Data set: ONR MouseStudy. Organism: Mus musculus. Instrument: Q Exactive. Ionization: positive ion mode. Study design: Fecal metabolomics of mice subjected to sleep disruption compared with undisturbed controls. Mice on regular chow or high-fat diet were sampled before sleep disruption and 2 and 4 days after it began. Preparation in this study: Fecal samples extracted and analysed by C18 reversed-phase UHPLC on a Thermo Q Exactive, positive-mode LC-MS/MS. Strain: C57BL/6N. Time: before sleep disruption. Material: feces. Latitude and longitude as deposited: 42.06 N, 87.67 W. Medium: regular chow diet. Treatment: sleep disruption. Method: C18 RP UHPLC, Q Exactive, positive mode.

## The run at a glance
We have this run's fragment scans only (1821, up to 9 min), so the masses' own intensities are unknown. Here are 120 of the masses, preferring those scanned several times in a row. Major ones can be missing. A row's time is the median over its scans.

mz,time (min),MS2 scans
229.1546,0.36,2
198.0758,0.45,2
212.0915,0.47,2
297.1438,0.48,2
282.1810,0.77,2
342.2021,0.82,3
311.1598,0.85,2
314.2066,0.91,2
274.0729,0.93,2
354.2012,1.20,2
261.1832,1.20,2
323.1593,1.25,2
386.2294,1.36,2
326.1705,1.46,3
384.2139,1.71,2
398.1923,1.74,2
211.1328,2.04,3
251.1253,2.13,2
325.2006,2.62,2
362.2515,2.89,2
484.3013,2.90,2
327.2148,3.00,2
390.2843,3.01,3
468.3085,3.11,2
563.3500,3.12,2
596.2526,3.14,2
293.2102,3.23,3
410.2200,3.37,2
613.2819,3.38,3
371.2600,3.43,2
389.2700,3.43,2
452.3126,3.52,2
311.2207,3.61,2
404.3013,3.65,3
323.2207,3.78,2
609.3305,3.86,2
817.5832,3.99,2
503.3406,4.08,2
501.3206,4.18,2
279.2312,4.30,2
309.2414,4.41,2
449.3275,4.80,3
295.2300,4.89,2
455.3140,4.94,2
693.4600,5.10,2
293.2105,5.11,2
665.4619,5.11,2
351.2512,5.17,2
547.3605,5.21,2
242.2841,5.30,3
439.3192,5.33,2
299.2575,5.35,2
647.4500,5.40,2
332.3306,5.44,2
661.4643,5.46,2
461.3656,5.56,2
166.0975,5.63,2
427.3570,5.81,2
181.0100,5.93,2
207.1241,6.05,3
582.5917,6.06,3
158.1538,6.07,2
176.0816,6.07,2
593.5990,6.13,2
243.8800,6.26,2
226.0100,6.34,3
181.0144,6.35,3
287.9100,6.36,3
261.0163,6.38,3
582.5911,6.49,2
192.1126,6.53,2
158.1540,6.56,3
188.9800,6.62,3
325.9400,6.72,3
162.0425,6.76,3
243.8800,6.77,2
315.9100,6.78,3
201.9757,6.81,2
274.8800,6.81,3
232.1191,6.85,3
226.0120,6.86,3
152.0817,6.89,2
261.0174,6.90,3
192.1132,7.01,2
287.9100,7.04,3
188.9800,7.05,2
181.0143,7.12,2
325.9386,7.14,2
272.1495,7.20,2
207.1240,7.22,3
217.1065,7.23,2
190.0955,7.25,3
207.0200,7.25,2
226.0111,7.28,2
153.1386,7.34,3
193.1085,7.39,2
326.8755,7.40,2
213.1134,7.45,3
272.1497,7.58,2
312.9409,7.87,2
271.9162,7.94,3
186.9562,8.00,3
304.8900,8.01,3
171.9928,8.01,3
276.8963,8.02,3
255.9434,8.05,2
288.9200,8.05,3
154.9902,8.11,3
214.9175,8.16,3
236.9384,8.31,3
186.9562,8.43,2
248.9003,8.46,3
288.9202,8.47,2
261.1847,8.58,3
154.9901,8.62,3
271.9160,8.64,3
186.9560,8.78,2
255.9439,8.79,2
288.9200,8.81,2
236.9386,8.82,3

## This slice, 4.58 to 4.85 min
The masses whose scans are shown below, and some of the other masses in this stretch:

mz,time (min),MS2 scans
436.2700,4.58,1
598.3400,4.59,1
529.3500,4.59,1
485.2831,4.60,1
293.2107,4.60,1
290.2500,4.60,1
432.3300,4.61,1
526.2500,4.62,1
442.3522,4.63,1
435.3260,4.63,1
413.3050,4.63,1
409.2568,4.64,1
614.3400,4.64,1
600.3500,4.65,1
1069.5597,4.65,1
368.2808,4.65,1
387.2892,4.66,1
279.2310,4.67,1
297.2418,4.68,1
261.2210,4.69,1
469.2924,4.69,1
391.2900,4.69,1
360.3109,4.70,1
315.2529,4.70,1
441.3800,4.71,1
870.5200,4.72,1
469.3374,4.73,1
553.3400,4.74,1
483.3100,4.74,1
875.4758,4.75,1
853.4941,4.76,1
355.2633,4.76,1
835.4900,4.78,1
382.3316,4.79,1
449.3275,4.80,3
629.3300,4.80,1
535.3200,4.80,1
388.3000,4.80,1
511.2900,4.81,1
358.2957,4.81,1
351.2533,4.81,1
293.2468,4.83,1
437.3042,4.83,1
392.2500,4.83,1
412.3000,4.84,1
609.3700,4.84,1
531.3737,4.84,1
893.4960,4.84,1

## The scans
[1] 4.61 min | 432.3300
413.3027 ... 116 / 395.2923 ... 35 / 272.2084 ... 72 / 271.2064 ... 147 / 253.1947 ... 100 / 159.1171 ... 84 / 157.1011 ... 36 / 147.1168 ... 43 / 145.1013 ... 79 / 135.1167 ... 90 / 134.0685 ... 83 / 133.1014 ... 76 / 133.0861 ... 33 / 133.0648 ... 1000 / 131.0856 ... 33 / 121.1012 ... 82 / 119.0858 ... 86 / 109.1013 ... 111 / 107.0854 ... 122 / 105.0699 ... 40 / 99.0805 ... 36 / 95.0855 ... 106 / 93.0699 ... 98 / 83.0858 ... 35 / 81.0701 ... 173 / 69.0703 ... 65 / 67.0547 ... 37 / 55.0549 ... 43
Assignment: Ranked ion formulas (unconfirmed): C27H46NOS+, score 0.25. Fragments with one fitting formula: 159.1171 C12H15+, 145.1013 C11H13+, 135.1167 C10H15+, 133.1014 C10H13+, 119.0858 C9H11+, 109.1013 C8H13+, 107.0854 C8H11+, 95.0855 C7H11+, 93.0699 C7H9+, 81.0701 C6H9+, 69.0703 C5H9+.

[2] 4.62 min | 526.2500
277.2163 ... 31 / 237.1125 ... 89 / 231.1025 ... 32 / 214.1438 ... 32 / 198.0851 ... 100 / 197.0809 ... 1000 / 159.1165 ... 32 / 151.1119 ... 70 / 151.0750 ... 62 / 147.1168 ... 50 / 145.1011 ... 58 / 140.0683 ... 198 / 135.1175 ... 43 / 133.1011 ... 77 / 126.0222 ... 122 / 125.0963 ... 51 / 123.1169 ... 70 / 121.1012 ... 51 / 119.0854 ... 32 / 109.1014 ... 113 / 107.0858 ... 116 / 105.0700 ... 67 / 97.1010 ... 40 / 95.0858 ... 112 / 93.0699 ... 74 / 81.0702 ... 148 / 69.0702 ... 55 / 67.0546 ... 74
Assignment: Tentative composition C26H40NO8S+. This scan alone may not settle the call.
Peaks:
  67.0546: C5H7+
  69.0702: C5H9+
  81.0702: C6H9+
  93.0699: C7H9+
  95.0858: C7H11+
  97.1010: C7H13+
  105.0700: C8H9+
  107.0858: C8H11+
  109.1014: C8H13+
  123.1169: C9H15+
  125.0963: C8H13O+
  126.0222: C2H8NO3S+
  133.1011: C10H13+
  135.1175: C10H15+
  145.1011: C11H13+
  147.1168: C11H15+
  151.0750: C9H11O2+
  151.1119: C10H15O+
  197.0809: C10H13O4+
  237.1125: C13H17O4+

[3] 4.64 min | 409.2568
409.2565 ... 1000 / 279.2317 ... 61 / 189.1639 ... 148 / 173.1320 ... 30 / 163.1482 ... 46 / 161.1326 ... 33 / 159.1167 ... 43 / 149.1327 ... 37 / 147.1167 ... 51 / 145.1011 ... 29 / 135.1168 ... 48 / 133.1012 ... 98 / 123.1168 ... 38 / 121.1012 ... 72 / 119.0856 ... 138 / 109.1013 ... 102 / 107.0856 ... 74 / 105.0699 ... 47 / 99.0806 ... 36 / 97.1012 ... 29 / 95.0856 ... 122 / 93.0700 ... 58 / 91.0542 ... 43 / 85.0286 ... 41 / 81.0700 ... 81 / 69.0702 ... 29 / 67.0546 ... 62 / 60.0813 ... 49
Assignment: C21H38NaO6+; most likely C21H38O6 as [M+Na]+. No structure assigned. This ion alone may not settle the call.
Peaks:
  67.0546: C5H7+
  69.0702: C5H9+
  81.0700: C6H9+
  85.0286: C4H5O2+
  91.0542: C7H7+
  93.0700: C7H9+
  95.0856: C7H11+
  97.1012: C7H13+
  99.0806: C6H11O+
  105.0699: C8H9+
  107.0856: C8H11+
  109.1013: C8H13+
  119.0856: C9H11+
  123.1168: C9H15+
  133.1012: C10H13+
  135.1168: C10H15+
  145.1011: C11H13+
  147.1167: C11H15+
  149.1327: C11H17+
  159.1167: C12H15+
  161.1326: C12H17+
  163.1482: C12H19+
  173.1320: C13H17+
  189.1639: C14H21+
  279.2317: C18H31O2+
  409.2565: C21H38NaO6+ (precursor)

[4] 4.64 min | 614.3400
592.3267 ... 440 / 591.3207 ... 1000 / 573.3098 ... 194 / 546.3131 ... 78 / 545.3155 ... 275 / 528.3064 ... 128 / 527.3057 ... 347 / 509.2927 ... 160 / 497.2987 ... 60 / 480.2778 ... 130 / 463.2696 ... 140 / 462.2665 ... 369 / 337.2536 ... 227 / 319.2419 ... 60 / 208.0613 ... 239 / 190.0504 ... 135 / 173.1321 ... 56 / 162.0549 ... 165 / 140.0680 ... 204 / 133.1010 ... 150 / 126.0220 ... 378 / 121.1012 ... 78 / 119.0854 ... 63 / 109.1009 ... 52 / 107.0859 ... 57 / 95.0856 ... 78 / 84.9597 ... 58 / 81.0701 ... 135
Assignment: Fragments with one fitting formula: 173.1321 C13H17+, 133.1010 C10H13+, 119.0854 C9H11+, 109.1009 C8H13+, 107.0859 C8H11+, 95.0856 C7H11+, 81.0701 C6H9+.

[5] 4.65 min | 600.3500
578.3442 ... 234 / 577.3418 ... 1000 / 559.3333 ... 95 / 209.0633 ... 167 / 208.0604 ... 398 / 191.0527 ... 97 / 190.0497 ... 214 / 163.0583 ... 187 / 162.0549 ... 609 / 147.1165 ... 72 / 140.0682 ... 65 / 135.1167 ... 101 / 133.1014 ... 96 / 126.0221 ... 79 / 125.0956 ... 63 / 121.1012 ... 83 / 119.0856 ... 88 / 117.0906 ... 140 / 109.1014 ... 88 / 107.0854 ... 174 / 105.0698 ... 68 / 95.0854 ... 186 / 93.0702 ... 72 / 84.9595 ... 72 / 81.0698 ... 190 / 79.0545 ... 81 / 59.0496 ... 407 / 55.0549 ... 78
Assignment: Fragments with one fitting formula: 147.1165 C11H15+, 135.1167 C10H15+, 133.1014 C10H13+, 119.0856 C9H11+, 109.1014 C8H13+, 107.0854 C8H11+, 105.0698 C8H9+, 95.0854 C7H11+, 93.0702 C7H9+, 81.0698 C6H9+, 79.0545 C6H7+, 59.0496 C3H7O+, 55.0549 C4H7+.

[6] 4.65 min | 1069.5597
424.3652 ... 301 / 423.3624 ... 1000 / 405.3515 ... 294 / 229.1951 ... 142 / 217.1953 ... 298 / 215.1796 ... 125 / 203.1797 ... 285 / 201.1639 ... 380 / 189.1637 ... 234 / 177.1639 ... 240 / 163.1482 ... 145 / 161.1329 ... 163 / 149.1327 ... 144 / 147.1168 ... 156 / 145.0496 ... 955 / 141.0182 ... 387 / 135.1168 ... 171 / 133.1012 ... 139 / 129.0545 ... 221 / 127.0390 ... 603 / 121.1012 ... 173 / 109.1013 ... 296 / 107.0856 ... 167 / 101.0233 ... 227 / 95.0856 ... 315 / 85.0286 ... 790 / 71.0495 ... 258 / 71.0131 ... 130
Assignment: Likely Soyasaponin bg, CC1=C(O)C(=O)CC(OC2CC(C)(C)CC3C4=CCC5C6(C)CCC(OC7OC(C(=O)O)C(O)C(O)C7OC7OC(CO)C(O)C(O)C7OC7OC(C)C(O)C(O)C7O)C(C)(CO)C6CCC5(C)C4(C)CCC23C)O1 or a close isomer (C54H84O21, [M+H]+).
Peaks:
  71.0131: C3H3O2+
  71.0495: C4H7O+
  85.0286: C4H5O2+
  95.0856: C7H11+
  101.0233: C4H5O3+
  107.0856: C8H11+
  109.1013: C8H13+
  127.0390: C6H7O3+
  129.0545: C6H9O3+
  133.1012: C10H13+
  135.1168: C10H15+
  141.0182: C6H5O4+
  145.0496: C6H9O4+
  147.1168: C11H15+
  149.1327: C11H17+
  161.1329: C12H17+
  163.1482: C12H19+
  177.1639: C13H21+
  189.1637: C14H21+
  201.1639: C15H21+
  203.1797: C15H23+
  215.1796: C16H23+
  217.1953: C16H25+
  229.1951: C17H25+
  405.3515: C30H45+
  423.3624: C30H47O+
Ranked candidates:
  Soyasaponin bg, CC1=C(O)C(=O)CC(OC2CC(C)(C)CC3C4=CCC5C6(C)CCC(OC7OC(C(=O)O)C(O)C(O)C7OC7OC(CO)C(O)C(O)C7OC7OC(C)C(O)C(O)C7O)C(C)(CO)C6CCC5(C)C4(C)CCC23C)O1 as [M+H]+ (21%)
  Primulic acid, CC1OC(OC2C(OC3CCC4(C)C(CCC5(C)C4CC=C4C6CC(C)(C)CCC6(CO)C(O)CC45C)C3(C)C)OC(C(=O)O)C(OC3OC(COC4OC(CO)C(O)C(O)C4O)C(O)C(O)C3O)C2O)C(O)C(O)C1O as [M+H-2H2O]+ (3%)
  other (76%)

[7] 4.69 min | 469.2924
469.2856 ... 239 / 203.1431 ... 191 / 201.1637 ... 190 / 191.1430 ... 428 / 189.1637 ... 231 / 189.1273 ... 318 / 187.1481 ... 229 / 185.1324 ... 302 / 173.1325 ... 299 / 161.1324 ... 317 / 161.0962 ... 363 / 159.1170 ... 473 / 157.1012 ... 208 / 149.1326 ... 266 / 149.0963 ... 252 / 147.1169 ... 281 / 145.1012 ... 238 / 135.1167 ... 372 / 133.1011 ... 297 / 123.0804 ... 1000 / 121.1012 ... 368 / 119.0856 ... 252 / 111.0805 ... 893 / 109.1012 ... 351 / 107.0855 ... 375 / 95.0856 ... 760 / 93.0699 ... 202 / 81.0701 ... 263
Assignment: The ion is C29H41O5+.
Peaks:
  81.0701: C6H9+
  93.0699: C7H9+
  95.0856: C7H11+
  107.0855: C8H11+
  109.1012: C8H13+
  111.0805: C7H11O+
  119.0856: C9H11+
  123.0804: C8H11O+
  133.1011: C10H13+
  135.1167: C10H15+
  145.1012: C11H13+
  147.1169: C11H15+
  149.0963: C10H13O+
  149.1326: C11H17+
  157.1012: C12H13+
  159.1170: C12H15+
  161.0962: C11H13O+
  161.1324: C12H17+
  173.1325: C13H17+
  185.1324: C14H17+
  187.1481: C14H19+
  189.1273: C13H17O+
  189.1637: C14H21+
  191.1430: C13H19O+
  201.1637: C15H21+
  203.1431: C14H19O+

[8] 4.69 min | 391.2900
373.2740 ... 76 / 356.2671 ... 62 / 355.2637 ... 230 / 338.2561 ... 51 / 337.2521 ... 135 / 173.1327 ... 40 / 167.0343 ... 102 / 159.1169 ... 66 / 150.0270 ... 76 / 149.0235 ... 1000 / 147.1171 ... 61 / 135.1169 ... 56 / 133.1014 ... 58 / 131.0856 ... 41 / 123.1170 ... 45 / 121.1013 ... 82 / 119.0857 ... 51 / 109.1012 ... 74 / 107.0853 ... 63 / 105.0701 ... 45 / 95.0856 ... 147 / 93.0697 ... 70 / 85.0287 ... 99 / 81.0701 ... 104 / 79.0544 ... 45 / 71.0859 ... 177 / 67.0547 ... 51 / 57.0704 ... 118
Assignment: Fragments with one fitting formula: 159.1169 C12H15+, 147.1171 C11H15+, 135.1169 C10H15+, 133.1014 C10H13+, 119.0857 C9H11+, 109.1012 C8H13+, 107.0853 C8H11+, 95.0856 C7H11+, 93.0697 C7H9+, 85.0287 C4H5O2+, 81.0701 C6H9+, 71.0859 C5H11+, 67.0547 C5H7+, 57.0704 C4H9+.

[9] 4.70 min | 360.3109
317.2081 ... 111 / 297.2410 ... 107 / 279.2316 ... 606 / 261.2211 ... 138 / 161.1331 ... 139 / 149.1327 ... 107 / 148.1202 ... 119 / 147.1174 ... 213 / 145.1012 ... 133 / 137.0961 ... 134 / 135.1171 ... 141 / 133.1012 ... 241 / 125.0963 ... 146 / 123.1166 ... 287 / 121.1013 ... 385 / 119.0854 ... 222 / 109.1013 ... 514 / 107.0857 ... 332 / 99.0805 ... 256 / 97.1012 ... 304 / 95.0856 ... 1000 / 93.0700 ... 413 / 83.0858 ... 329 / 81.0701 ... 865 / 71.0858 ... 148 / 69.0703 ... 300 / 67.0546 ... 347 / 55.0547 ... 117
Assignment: C20H42NO4+; most likely C20H38O4 as [M+NH4]+. No structure assigned.
Peaks:
  55.0547: C4H7+
  67.0546: C5H7+
  69.0703: C5H9+
  71.0858: C5H11+
  81.0701: C6H9+
  83.0858: C6H11+
  93.0700: C7H9+
  95.0856: C7H11+
  97.1012: C7H13+
  99.0805: C6H11O+
  107.0857: C8H11+
  109.1013: C8H13+
  119.0854: C9H11+
  123.1166: C9H15+
  125.0963: C8H13O+
  133.1012: C10H13+
  135.1171: C10H15+
  137.0961: C9H13O+
  145.1012: C11H13+
  147.1174: C11H15+
  149.1327: C11H17+
  161.1331: C12H17+
  261.2211: C18H29O+
  279.2316: C18H31O2+
  297.2410: C18H33O3+

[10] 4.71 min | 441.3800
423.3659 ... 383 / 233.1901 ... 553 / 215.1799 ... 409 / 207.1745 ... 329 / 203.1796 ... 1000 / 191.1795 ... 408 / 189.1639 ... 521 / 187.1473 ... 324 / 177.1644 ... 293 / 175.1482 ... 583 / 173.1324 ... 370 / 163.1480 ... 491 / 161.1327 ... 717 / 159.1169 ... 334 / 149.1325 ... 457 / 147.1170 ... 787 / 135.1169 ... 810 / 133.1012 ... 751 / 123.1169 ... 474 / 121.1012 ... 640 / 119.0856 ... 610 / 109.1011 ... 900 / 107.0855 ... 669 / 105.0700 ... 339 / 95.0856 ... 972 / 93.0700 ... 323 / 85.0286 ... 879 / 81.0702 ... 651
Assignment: Ranked ion formulas (unconfirmed): C24H49N4O3+, score 0.82. The first would be C24H48N4O3 as [M+H]+. If C24H49N4O3+: peaks explained: 233.1901 C16H25O+, 215.1799 C16H23+, 207.1745 C14H23O+, 203.1796 C15H23+, 191.1795 C14H23+, 189.1639 C14H21+, 187.1473 C14H19+, 177.1644 C13H21+, 175.1482 C13H19+, 173.1324 C13H17+, 163.1480 C12H19+, 161.1327 C12H17+, 159.1169 C12H15+, 149.1325 C11H17+, 147.1170 C11H15+, 135.1169 C10H15+, 133.1012 C10H13+, 123.1169 C9H15+, 119.0856 C9H11+, 109.1011 C8H13+, 107.0855 C8H11+, 105.0700 C8H9+, 95.0856 C7H11+, 93.0700 C7H9+, 85.0286 C4H5O2+, 81.0702 C6H9+.

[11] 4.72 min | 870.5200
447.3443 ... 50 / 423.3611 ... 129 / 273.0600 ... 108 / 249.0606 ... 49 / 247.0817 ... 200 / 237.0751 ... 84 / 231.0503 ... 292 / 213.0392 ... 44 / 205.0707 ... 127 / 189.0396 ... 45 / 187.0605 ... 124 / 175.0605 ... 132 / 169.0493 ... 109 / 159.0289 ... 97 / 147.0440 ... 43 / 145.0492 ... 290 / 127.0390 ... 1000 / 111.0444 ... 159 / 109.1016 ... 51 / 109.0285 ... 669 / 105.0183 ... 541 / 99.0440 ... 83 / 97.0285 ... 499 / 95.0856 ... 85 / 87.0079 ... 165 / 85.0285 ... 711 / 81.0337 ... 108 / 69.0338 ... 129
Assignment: C45H76NO15+; most likely C45H72O15 as [M+NH4]+. No structure assigned. Class: Prenol lipids. This scan alone may not settle the call.
Peaks:
  69.0338: C4H5O+
  81.0337: C5H5O+
  85.0285: C4H5O2+
  87.0079: C3H3O3+
  95.0856: C7H11+
  97.0285: C5H5O2+
  99.0440: C5H7O2+
  105.0183: C3H5O4+
  109.0285: C6H5O2+
  109.1016: C8H13+
  111.0444: C6H7O2+
  127.0390: C6H7O3+
  145.0492: C6H9O4+
  147.0440: C9H7O2+
  159.0289: C6H7O5+
  169.0493: C8H9O4+
  175.0605: C7H11O5+
  187.0605: C8H11O5+
  189.0396: C7H9O6+
  205.0707: C8H13O6+
  213.0392: C9H9O6+
  231.0503: C9H11O7+
  237.0751: C12H13O5+
  247.0817: C10H15O7+
  249.0606: C9H13O8+
  273.0600: C11H13O8+
  423.3611: C30H47O+
  447.3443: C28H47O4+

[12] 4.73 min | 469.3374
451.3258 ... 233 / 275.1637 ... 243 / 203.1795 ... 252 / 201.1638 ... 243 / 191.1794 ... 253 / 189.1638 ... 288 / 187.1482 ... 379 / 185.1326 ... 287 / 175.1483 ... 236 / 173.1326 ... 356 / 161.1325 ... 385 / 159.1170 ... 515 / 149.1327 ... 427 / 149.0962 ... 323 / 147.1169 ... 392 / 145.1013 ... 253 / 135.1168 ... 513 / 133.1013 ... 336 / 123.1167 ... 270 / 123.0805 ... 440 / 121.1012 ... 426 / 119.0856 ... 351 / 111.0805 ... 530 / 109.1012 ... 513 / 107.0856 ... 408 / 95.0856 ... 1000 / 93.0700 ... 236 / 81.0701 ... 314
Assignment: Ranked ion formulas (unconfirmed): C23H49O9+, score 0.62; C24H45N4O5+, score 0.09. The first would be C23H48O9 as [M+H]+. If C23H49O9+: peaks explained: 451.3258 C23H47O8+, 203.1795 C15H23+, 201.1638 C15H21+, 191.1794 C14H23+, 189.1638 C14H21+, 187.1482 C14H19+, 185.1326 C14H17+, 175.1483 C13H19+, 173.1326 C13H17+, 161.1325 C12H17+, 159.1170 C12H15+, 149.1327 C11H17+, 149.0962 C10H13O+, 147.1169 C11H15+, 145.1013 C11H13+, 135.1168 C10H15+, 133.1013 C10H13+, 123.1167 C9H15+, 123.0805 C8H11O+, 119.0856 C9H11+, 111.0805 C7H11O+, 109.1012 C8H13+, 107.0856 C8H11+, 95.0856 C7H11+, 93.0700 C7H9+, 81.0701 C6H9+. Neutral losses: H2O to 451.3258.

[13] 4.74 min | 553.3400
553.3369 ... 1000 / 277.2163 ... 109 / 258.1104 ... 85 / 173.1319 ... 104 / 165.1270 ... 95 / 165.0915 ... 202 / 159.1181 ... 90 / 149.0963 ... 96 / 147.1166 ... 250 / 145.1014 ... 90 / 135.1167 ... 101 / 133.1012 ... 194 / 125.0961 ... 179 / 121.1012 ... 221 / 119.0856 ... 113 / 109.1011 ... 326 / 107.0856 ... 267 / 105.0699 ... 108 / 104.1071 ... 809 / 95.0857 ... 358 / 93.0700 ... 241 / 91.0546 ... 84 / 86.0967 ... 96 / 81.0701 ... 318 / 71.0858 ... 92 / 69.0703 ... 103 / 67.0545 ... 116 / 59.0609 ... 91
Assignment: Ranked ion formulas (unconfirmed): C29H50N2O6P+, score 0.10. Fragments with one fitting formula: 147.1166 C11H15+, 145.1014 C11H13+, 135.1167 C10H15+, 133.1012 C10H13+, 119.0856 C9H11+, 109.1011 C8H13+, 107.0856 C8H11+, 105.0699 C8H9+, 104.1071 C5H14NO+, 95.0857 C7H11+, 93.0700 C7H9+, 91.0546 C7H7+, 86.0967 C5H12N+, 81.0701 C6H9+, 71.0858 C5H11+, 69.0703 C5H9+, 67.0545 C5H7+, 59.0609 C2H7N2+.

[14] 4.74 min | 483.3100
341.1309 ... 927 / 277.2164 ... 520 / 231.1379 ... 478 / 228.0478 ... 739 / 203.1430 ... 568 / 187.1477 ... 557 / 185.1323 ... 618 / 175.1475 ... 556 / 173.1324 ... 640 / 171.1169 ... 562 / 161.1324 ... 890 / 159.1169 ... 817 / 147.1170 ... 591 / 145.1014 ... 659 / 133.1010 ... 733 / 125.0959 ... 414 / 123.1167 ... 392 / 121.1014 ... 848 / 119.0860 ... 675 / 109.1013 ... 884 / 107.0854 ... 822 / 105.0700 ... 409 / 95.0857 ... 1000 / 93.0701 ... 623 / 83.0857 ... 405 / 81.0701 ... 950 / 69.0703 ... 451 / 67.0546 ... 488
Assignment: Fragments with one fitting formula: 173.1324 C13H17+, 171.1169 C13H15+, 161.1324 C12H17+, 159.1169 C12H15+, 147.1170 C11H15+, 145.1014 C11H13+, 133.1010 C10H13+, 123.1167 C9H15+, 119.0860 C9H11+, 109.1013 C8H13+, 107.0854 C8H11+, 105.0700 C8H9+, 95.0857 C7H11+, 93.0701 C7H9+, 83.0857 C6H11+, 81.0701 C6H9+, 69.0703 C5H9+, 67.0546 C5H7+.

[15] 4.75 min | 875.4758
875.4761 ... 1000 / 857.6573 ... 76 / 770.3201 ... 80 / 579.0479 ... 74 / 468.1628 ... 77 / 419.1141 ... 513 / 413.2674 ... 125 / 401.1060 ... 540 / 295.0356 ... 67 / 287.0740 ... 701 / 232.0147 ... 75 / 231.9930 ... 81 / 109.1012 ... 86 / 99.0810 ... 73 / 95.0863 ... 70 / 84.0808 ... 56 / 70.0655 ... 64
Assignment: Appears at about the same time as scan 11, and the two masses fit one molecule, C45H72O15, as [M+NH4]+ there and [M+Na]+ here. That would make the ion C45H72NaO15+.
Peaks:
  95.0863: C7H11+
  99.0810: C6H11O+
  109.1012: C8H13+
  287.0740: C10H16NaO8+
  875.4761: C45H72NaO15+ (precursor)

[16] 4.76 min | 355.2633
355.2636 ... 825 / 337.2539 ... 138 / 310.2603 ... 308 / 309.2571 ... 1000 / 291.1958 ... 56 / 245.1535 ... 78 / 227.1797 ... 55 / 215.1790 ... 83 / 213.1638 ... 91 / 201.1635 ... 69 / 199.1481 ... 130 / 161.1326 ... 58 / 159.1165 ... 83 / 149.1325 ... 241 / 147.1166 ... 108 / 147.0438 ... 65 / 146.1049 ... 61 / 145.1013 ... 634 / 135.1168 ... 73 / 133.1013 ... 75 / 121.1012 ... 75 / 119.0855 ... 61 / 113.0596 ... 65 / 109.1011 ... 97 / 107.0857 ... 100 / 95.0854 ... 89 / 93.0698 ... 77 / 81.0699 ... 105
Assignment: [M+H-2H2O]+ of C24H38O4, probably 12-Ketolithocholic acid, CC(CCC(=O)O)C1CCC2C3CCC4CC(O)CCC4(C)C3CC(=O)C12C. Class: Steroids and steroid derivatives.
Peaks:
  81.0699: C6H9+
  93.0698: C7H9+
  95.0854: C7H11+
  107.0857: C8H11+
  109.1011: C8H13+
  113.0596: C6H9O2+
  119.0855: C9H11+
  133.1013: C10H13+
  135.1168: C10H15+
  145.1013: C11H13+
  147.0438: C9H7O2+
  147.1166: C11H15+
  149.1325: C11H17+
  159.1165: C12H15+
  161.1326: C12H17+
  199.1481: C15H19+
  201.1635: C15H21+
  213.1638: C16H21+
  215.1790: C16H23+
  227.1797: C17H23+
  245.1535: C16H21O2+
  309.2571: C23H33+
  337.2539: C24H33O+
  355.2636: C24H35O2+ (precursor)
Ranked candidates for C24H38O4 [M+H-2H2O]+:
  12-Ketolithocholic acid, CC(CCC(=O)O)C1CCC2C3CCC4CC(O)CCC4(C)C3CC(=O)C12C (71%)
  other (29%)

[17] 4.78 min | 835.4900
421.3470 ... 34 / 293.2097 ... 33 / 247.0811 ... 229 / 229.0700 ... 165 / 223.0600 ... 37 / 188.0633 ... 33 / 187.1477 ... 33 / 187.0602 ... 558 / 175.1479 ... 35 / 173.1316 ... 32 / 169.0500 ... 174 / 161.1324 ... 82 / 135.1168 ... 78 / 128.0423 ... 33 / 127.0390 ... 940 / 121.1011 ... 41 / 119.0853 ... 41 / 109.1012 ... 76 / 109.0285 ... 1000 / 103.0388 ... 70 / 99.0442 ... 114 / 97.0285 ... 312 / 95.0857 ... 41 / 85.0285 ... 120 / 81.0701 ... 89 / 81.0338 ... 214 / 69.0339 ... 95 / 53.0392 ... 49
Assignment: The ion is C45H71O14+.
Peaks:
  53.0392: C4H5+
  69.0339: C4H5O+
  81.0338: C5H5O+
  81.0701: C6H9+
  85.0285: C4H5O2+
  95.0857: C7H11+
  97.0285: C5H5O2+
  99.0442: C5H7O2+
  103.0388: C4H7O3+
  109.0285: C6H5O2+
  109.1012: C8H13+
  119.0853: C9H11+
  127.0390: C6H7O3+
  135.1168: C10H15+
  161.1324: C12H17+
  169.0500: C8H9O4+
  187.0602: C8H11O5+
  229.0700: C10H13O6+
  247.0811: C10H15O7+

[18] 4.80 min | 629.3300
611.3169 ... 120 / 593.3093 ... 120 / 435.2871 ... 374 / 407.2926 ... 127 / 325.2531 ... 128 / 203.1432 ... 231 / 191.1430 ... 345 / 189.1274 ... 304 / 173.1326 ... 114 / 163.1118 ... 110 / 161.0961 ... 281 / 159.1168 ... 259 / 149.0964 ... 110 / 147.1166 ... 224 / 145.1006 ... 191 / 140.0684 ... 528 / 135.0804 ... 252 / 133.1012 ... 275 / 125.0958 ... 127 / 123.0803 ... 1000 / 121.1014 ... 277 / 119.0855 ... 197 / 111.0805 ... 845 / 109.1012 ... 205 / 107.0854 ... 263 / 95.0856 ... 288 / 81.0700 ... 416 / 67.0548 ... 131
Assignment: Neutral losses: H2O to 611.3169, 2 H2O to 593.3093. Fragments with one fitting formula: 173.1326 C13H17+, 159.1168 C12H15+, 147.1166 C11H15+, 145.1006 C11H13+, 133.1012 C10H13+, 119.0855 C9H11+, 109.1012 C8H13+, 107.0854 C8H11+, 95.0856 C7H11+, 81.0700 C6H9+, 67.0548 C5H7+.

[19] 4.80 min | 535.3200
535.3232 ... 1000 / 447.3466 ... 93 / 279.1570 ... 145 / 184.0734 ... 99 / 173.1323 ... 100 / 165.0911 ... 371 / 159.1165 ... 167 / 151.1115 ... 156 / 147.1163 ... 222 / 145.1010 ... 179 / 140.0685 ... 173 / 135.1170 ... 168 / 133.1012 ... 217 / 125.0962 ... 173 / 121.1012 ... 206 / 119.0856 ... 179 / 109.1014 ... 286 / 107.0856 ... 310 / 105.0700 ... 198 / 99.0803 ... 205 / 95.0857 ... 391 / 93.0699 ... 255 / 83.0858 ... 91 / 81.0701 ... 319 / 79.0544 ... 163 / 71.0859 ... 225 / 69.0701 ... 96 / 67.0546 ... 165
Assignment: Fragments with one fitting formula: 173.1323 C13H17+, 159.1165 C12H15+, 147.1163 C11H15+, 145.1010 C11H13+, 135.1170 C10H15+, 133.1012 C10H13+, 119.0856 C9H11+, 109.1014 C8H13+, 107.0856 C8H11+, 105.0700 C8H9+, 95.0857 C7H11+, 93.0699 C7H9+, 83.0858 C6H11+, 81.0701 C6H9+, 79.0544 C6H7+, 71.0859 C5H11+, 69.0701 C5H9+, 67.0546 C5H7+.

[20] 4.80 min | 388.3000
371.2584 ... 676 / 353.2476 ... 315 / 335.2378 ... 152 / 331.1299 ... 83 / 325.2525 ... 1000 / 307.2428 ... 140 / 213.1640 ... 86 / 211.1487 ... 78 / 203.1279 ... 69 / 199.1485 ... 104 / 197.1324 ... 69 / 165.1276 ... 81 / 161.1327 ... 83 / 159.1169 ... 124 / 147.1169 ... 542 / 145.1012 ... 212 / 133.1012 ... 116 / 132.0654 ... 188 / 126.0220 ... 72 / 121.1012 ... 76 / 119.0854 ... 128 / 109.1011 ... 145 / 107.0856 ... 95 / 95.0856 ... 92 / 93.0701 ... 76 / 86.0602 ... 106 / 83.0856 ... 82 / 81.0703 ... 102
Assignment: Fragments with one fitting formula: 161.1327 C12H17+, 159.1169 C12H15+, 147.1169 C11H15+, 145.1012 C11H13+, 133.1012 C10H13+, 132.0654 C5H10NO3+, 119.0854 C9H11+, 109.1011 C8H13+, 107.0856 C8H11+, 95.0856 C7H11+, 93.0701 C7H9+, 86.0602 C4H8NO+, 83.0856 C6H11+, 81.0703 C6H9+.

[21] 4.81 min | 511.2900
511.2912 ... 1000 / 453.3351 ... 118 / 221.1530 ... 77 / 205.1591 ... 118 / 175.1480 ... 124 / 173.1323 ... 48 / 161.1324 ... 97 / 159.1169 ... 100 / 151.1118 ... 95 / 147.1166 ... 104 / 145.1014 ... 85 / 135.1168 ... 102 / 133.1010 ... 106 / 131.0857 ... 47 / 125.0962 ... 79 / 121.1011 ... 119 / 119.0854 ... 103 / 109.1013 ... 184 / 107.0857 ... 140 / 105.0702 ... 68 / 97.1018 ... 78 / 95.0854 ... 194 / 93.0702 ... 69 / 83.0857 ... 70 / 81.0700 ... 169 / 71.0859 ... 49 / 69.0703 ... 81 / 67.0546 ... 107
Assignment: Ranked ion formulas (unconfirmed): C27H43O9+, score 0.45. Fragments with one fitting formula: 173.1323 C13H17+, 161.1324 C12H17+, 159.1169 C12H15+, 147.1166 C11H15+, 145.1014 C11H13+, 135.1168 C10H15+, 133.1010 C10H13+, 131.0857 C10H11+, 119.0854 C9H11+, 109.1013 C8H13+, 107.0857 C8H11+, 105.0702 C8H9+, 97.1018 C7H13+, 95.0854 C7H11+, 93.0702 C7H9+, 83.0857 C6H11+, 81.0700 C6H9+, 71.0859 C5H11+, 69.0703 C5H9+, 67.0546 C5H7+.

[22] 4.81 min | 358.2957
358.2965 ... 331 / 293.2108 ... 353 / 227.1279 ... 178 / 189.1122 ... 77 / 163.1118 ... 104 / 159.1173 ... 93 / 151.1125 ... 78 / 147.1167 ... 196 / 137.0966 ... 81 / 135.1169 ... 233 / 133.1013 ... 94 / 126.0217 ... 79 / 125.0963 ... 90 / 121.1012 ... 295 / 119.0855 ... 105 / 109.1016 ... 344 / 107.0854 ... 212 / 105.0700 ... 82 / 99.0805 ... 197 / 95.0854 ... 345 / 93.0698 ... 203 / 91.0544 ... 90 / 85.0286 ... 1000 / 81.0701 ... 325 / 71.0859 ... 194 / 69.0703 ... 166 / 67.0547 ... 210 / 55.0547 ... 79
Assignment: Tentative composition C20H40NO4+.
Peaks:
  55.0547: C4H7+
  67.0547: C5H7+
  69.0703: C5H9+
  71.0859: C5H11+
  81.0701: C6H9+
  85.0286: C4H5O2+
  91.0544: C7H7+
  93.0698: C7H9+
  95.0854: C7H11+
  99.0805: C6H11O+
  105.0700: C8H9+
  107.0854: C8H11+
  109.1016: C8H13+
  119.0855: C9H11+
  125.0963: C8H13O+
  133.1013: C10H13+
  135.1169: C10H15+
  137.0966: C9H13O+
  147.1167: C11H15+
  151.1125: C10H15O+
  159.1173: C12H15+
  163.1118: C11H15O+
  189.1122: C9H17O4+
  358.2965: C20H40NO4+ (precursor)

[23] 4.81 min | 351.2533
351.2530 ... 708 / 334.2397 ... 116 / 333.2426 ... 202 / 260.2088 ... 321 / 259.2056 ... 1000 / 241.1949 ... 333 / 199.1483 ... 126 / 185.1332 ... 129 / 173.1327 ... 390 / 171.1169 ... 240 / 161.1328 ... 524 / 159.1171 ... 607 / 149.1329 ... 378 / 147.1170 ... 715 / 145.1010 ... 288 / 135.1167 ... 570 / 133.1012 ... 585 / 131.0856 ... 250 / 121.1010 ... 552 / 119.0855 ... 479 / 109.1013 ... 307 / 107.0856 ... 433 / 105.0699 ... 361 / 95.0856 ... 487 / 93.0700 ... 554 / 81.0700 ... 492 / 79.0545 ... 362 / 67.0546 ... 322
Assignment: C21H35O4+; most likely C21H34O4 as [M+H]+. No structure assigned.
Peaks:
  67.0546: C5H7+
  79.0545: C6H7+
  81.0700: C6H9+
  93.0700: C7H9+
  95.0856: C7H11+
  105.0699: C8H9+
  107.0856: C8H11+
  109.1013: C8H13+
  119.0855: C9H11+
  131.0856: C10H11+
  133.1012: C10H13+
  135.1167: C10H15+
  145.1010: C11H13+
  147.1170: C11H15+
  149.1329: C11H17+
  159.1171: C12H15+
  161.1328: C12H17+
  171.1169: C13H15+
  173.1327: C13H17+
  185.1332: C14H17+
  241.1949: C18H25+
  259.2056: C18H27O+
  333.2426: C21H33O3+
  351.2530: C21H35O4+ (precursor)

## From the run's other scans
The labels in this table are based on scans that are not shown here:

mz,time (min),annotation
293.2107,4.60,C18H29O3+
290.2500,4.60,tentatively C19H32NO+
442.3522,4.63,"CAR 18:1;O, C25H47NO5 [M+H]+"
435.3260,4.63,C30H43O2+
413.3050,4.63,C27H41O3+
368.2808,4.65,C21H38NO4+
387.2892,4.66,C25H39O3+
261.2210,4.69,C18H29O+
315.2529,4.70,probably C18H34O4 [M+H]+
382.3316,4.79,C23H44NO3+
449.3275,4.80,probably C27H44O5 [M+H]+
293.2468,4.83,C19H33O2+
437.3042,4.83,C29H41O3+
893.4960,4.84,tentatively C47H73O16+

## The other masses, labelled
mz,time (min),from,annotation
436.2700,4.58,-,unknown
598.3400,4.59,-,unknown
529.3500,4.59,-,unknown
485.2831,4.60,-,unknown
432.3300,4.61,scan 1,unknown
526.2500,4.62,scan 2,tentatively C26H40NO8S+
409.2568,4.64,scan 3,probably C21H38O6 [M+Na]+
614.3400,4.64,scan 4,unknown
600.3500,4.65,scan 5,unknown
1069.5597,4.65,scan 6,"likely Soyasaponin bg or an isomer, C54H84O21 [M+H]+"
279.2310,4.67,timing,probably [M+H-2H2O]+ of the molecule that gives 315.2529 (C18H34O4)
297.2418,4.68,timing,probably [M+H-H2O]+ of the molecule that gives 315.2529 (C18H34O4)
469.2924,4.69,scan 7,C29H41O5+
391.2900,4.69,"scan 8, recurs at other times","unknown (perhaps background, or a peak's tail)"
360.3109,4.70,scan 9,probably C20H38O4 [M+NH4]+
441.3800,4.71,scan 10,unknown
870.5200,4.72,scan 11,probably C45H72O15 [M+NH4]+
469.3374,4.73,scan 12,unknown
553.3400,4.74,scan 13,unknown
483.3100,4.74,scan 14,unknown
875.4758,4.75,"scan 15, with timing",probably [M+Na]+ of the molecule that gives 870.5200 (C45H72O15)
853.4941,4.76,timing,probably [M+H]+ of the molecule that gives 870.5200 (C45H72O15)
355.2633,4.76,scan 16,"likely 12-Ketolithocholic acid, C24H38O4 [M+H-2H2O]+"
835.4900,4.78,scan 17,C45H71O14+
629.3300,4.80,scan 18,unknown
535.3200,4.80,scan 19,unknown
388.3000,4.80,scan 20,unknown
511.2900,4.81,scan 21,unknown
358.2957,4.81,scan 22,tentatively C20H40NO4+
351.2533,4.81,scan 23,probably C21H34O4 [M+H]+
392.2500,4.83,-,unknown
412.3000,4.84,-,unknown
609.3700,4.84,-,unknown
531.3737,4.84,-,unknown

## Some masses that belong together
- At 4.70 min, 3 masses probably come from one molecule, C18H34O4: 315.2529 [M+H]+, 297.2418 [M+H-H2O]+ and 279.2310 [M+H-2H2O]+.
- At 4.72 min, 3 masses probably come from one molecule, C45H72O15: 870.5200 [M+NH4]+, 853.4941 [M+H]+ and 875.4758 [M+Na]+.